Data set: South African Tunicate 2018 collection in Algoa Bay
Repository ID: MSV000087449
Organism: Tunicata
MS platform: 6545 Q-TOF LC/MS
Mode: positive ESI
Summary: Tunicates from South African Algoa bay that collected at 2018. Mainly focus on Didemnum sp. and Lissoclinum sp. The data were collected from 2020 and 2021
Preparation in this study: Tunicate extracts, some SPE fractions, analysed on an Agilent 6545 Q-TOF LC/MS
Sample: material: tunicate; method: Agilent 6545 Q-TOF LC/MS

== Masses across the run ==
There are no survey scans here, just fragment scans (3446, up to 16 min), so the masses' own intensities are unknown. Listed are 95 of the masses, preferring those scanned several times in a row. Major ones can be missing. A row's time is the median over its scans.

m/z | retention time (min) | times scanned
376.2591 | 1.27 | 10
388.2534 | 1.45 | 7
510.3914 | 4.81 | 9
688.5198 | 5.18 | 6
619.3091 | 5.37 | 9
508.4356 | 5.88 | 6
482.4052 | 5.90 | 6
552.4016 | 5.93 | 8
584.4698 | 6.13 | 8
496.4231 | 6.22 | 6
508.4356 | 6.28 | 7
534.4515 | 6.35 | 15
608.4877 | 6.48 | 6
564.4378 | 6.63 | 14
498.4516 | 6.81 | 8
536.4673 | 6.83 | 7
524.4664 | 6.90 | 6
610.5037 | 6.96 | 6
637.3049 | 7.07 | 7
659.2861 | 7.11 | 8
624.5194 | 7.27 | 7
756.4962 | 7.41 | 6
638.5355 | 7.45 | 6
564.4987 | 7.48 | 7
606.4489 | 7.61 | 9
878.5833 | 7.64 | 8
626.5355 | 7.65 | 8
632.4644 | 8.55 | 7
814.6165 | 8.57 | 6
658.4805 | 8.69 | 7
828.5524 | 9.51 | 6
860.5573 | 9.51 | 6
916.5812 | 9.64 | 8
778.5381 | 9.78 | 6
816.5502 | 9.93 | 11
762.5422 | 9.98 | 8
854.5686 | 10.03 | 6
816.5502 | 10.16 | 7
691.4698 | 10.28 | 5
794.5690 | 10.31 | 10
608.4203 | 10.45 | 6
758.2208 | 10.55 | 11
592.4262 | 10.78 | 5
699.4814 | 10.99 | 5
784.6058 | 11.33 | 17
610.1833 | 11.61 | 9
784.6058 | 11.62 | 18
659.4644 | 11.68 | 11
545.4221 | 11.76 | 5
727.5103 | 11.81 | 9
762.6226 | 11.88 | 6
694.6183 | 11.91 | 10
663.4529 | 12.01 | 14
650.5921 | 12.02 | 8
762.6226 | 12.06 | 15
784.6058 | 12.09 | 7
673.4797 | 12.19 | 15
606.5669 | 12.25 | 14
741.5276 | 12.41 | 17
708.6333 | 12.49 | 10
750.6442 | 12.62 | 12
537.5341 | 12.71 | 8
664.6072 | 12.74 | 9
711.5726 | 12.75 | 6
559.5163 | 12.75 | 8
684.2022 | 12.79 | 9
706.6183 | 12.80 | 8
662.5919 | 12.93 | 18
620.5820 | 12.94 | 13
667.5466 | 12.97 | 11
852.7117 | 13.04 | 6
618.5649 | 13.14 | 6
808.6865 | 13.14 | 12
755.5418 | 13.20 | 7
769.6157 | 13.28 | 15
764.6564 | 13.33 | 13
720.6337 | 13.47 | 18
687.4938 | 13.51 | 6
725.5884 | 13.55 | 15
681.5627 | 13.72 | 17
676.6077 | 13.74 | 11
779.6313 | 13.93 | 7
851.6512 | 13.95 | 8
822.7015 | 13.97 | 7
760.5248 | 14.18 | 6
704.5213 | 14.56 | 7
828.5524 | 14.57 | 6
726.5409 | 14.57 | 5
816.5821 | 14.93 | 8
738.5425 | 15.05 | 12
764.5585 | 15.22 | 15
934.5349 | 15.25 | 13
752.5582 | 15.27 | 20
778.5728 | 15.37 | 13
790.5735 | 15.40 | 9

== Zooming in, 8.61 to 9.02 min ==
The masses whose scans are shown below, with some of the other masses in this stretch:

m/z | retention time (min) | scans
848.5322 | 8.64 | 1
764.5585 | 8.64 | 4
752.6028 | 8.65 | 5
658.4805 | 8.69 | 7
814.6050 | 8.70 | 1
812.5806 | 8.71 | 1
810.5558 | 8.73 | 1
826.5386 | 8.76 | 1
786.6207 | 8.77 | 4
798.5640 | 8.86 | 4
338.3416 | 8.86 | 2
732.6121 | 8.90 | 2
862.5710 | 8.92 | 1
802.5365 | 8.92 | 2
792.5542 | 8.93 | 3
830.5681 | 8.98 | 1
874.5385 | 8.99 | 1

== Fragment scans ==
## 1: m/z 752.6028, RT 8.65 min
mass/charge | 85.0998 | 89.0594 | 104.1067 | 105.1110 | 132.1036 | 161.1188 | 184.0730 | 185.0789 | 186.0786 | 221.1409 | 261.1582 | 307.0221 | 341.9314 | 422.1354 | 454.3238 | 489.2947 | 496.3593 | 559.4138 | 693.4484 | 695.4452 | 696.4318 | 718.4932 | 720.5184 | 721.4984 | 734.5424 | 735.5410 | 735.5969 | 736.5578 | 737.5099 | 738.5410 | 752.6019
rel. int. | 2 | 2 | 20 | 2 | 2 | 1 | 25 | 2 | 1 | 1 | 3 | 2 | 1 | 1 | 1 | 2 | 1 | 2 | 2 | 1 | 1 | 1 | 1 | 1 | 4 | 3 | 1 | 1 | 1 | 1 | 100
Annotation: Low-mass fragments fit 104.1067 C5H14NO+, 89.0594 C4H9O2+.

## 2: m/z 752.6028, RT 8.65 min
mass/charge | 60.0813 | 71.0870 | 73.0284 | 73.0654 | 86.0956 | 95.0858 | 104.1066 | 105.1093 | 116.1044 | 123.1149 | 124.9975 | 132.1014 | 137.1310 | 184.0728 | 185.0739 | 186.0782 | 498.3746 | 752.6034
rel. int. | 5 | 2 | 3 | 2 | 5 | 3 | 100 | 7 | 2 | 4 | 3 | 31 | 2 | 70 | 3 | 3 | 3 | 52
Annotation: Low-mass fragments fit 104.1066 C5H14NO+, 86.0956 C5H12N+.

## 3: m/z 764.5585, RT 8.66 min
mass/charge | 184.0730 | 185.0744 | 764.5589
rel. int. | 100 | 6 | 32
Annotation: Level 3: PC O-36:6 | C44H78NO7P | [M+H]+.

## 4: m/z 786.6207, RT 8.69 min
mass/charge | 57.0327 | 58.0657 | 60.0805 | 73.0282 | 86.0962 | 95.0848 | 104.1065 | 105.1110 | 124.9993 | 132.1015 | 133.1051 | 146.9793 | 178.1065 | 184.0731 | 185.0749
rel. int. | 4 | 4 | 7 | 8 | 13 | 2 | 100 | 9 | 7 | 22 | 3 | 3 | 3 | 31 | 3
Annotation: Low-mass fragments fit 104.1065 C5H14NO+, 86.0962 C5H12N+, 73.0282 C3H5O2+, 60.0805 C3H10N+.

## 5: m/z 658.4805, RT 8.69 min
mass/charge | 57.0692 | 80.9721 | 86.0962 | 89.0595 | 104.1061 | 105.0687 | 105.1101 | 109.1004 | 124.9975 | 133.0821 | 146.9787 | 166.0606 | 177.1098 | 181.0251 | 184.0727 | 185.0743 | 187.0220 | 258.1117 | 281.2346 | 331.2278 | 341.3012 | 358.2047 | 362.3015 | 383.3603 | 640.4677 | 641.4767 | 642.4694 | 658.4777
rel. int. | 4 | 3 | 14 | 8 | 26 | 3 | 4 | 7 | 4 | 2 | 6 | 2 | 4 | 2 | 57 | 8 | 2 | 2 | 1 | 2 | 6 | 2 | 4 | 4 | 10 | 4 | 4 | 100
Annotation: A weak lead: LPC 28:3, C36H68NO7P, [M+H]+. Confidence 0.93.

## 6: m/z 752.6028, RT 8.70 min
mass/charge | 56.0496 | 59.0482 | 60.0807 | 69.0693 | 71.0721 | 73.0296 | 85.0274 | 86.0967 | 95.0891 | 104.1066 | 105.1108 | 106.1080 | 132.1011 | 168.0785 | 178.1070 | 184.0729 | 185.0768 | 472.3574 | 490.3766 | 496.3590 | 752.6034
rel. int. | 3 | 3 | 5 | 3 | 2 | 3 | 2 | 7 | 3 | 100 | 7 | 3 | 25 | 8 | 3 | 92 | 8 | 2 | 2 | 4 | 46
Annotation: Low-mass fragments fit 104.1066 C5H14NO+, 86.0967 C5H12N+, 60.0807 C3H10N+.

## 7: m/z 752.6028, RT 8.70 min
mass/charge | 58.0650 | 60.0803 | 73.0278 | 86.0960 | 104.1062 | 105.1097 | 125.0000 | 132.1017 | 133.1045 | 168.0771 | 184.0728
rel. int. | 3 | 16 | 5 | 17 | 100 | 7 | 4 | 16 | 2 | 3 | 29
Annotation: Assigned product ions: 104.1062 C5H14NO+, 86.0960 C5H12N+, 60.0803 C3H10N+. Best ion formula, uncertain: C44H82NO8+.

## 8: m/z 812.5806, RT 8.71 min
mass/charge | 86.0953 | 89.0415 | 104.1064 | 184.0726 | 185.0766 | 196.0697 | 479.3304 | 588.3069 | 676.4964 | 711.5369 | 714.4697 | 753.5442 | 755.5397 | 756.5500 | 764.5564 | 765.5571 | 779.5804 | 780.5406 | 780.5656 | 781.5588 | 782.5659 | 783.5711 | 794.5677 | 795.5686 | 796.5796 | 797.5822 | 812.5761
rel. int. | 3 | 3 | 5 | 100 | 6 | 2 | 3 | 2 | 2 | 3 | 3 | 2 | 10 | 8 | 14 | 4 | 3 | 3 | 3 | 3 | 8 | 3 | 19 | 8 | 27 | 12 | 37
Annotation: Fragment formulas: 794.5677 C45H81NO8P+, 782.5659 C44H81NO8P+, 764.5564 C44H79NO7P+, 756.5500 C42H79NO8P+, 104.1064 C5H14NO+. Best ion formula, uncertain: C45H83NO9P+.

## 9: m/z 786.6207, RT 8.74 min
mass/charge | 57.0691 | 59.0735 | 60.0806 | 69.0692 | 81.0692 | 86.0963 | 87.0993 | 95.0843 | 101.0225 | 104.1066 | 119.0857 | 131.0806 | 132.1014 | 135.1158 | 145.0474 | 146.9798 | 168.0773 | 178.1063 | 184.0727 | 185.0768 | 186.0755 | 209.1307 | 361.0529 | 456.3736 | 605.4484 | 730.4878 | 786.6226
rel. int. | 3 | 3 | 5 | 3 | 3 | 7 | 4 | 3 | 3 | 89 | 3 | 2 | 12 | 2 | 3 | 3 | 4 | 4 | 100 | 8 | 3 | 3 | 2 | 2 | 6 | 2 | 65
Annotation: Low-mass fragments fit 104.1066 C5H14NO+, 86.0963 C5H12N+, 60.0806 C3H10N+.

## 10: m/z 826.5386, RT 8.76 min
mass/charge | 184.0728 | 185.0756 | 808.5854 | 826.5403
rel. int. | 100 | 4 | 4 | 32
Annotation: Fragments are those of a phosphatidylcholine. Mass fits PC 40:10, C48H76NO8P, as [M+H]+.

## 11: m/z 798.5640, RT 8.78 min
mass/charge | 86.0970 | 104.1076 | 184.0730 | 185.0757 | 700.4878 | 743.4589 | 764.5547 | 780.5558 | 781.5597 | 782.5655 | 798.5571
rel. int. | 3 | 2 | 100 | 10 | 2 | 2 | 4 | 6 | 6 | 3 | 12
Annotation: [M+H]+ of PC 36:4;O, C44H80NO9P. Confidence 0.92.

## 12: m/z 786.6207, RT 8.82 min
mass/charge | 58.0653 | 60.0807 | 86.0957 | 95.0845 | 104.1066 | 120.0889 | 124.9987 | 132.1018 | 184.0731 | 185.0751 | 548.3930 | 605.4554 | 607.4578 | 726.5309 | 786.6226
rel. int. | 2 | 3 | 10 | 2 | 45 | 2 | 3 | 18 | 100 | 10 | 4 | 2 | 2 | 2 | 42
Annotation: Low-mass fragments fit 104.1066 C5H14NO+, 86.0957 C5H12N+.

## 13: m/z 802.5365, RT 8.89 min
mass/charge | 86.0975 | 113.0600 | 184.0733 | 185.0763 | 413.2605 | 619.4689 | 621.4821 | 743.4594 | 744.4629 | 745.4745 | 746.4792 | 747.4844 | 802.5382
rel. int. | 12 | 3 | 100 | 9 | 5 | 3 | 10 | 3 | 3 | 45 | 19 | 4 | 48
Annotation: Best ion formula, uncertain: C46H77NO8P+. Confidence 0.74. Likely class: Glycerophospholipids.

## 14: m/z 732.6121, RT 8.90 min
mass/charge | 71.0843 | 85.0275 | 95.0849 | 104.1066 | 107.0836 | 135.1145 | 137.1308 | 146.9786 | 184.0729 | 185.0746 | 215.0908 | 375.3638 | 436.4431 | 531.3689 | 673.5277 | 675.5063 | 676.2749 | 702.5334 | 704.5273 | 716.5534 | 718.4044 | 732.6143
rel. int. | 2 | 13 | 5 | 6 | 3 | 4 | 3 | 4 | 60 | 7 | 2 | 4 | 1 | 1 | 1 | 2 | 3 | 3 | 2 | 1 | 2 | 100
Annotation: Low-mass fragments fit 104.1066 C5H14NO+, 95.0849 C7H11+, 85.0275 C4H5O2+.

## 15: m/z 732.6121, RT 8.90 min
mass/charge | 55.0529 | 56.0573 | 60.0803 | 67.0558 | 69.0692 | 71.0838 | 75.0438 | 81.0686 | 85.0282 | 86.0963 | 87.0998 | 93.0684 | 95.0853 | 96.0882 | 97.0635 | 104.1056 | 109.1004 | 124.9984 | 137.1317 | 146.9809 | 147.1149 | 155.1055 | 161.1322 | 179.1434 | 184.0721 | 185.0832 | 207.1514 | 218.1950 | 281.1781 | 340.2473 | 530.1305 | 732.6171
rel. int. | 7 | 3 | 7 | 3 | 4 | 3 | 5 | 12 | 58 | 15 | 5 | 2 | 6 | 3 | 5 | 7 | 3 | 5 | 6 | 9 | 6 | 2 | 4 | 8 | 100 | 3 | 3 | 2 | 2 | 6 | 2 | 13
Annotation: Low-mass fragments fit 137.1317 C10H17+, 95.0853 C7H11+, 86.0963 C5H12N+, 85.0282 C4H5O2+, 60.0803 C3H10N+.

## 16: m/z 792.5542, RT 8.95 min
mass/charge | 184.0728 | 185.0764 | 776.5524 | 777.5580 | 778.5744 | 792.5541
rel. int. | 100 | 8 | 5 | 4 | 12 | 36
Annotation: Ion formula C45H79NO8P+; adduct and structure open. Confidence 0.97. Likely class: Glycerophospholipids.

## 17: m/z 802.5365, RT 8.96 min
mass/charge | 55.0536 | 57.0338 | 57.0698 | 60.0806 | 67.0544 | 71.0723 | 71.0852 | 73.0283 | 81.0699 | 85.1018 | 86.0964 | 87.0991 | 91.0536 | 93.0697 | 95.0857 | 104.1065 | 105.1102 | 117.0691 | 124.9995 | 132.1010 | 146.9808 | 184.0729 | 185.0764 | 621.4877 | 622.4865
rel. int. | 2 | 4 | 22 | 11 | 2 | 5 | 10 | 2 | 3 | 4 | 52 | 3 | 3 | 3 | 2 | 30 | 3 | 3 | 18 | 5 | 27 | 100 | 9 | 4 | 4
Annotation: Fragments: 104.1065 C5H14NO+, 86.0964 C5H12N+. Ion formula C44H78NNaO8P+; adduct and structure open. Confidence 0.97. Likely class: Glycerophospholipids.

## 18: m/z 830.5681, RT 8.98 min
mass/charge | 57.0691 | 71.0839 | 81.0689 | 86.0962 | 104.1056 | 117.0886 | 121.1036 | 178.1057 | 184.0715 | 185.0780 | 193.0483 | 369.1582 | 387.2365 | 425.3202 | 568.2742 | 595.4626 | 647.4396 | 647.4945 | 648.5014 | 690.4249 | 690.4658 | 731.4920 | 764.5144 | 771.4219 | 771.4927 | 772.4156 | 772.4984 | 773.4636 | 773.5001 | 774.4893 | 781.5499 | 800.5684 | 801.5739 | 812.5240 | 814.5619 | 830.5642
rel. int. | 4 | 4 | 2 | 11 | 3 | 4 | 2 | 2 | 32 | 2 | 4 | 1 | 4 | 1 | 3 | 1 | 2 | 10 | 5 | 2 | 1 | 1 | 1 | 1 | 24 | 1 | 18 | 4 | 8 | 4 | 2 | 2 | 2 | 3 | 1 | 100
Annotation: Assigned product ions: 771.4927 C45H72O8P+, 193.0483 C10H9O4+, 86.0962 C5H12N+. Best ion formula, uncertain: C48H81NO8P+.

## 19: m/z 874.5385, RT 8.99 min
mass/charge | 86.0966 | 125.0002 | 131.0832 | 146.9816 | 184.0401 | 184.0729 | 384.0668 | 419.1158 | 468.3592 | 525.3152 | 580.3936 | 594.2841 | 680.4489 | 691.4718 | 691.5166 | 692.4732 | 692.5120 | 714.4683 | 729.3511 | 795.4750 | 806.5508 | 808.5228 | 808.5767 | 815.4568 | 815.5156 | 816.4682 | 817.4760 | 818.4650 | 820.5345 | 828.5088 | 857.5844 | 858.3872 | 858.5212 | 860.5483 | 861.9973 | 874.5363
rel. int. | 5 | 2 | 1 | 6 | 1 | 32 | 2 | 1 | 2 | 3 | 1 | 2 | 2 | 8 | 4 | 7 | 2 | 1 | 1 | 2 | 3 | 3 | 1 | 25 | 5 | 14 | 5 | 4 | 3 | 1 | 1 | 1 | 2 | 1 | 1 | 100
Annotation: Ion formula C50H78NNaO8P+; adduct and structure open. Confidence 0.92. Likely class: Glycerophospholipids. This scan alone may not settle the call.

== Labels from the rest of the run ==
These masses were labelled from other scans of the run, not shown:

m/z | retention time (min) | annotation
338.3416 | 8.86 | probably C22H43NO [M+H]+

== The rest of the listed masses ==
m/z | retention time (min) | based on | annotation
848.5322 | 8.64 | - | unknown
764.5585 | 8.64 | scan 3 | PC O-36:6, C44H78NO7P [M+H]+
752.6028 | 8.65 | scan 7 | tentatively C44H82NO8+
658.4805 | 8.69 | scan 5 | tentatively LPC 28:3, C36H68NO7P [M+H]+
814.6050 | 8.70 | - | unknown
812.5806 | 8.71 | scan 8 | tentatively C45H83NO9P+
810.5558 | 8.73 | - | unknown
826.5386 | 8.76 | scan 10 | PC 40:10, C48H76NO8P [M+H]+
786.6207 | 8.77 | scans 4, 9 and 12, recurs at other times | unknown (perhaps background, or a peak's tail)
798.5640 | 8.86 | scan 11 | PC 36:4;O, C44H80NO9P [M+H]+
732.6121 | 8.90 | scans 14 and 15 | unknown
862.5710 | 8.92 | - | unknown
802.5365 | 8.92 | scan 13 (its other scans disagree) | tentatively C46H77NO8P+
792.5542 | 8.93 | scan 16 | C45H79NO8P+
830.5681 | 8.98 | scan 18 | tentatively C48H81NO8P+
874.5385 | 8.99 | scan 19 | probably C50H78NNaO8P+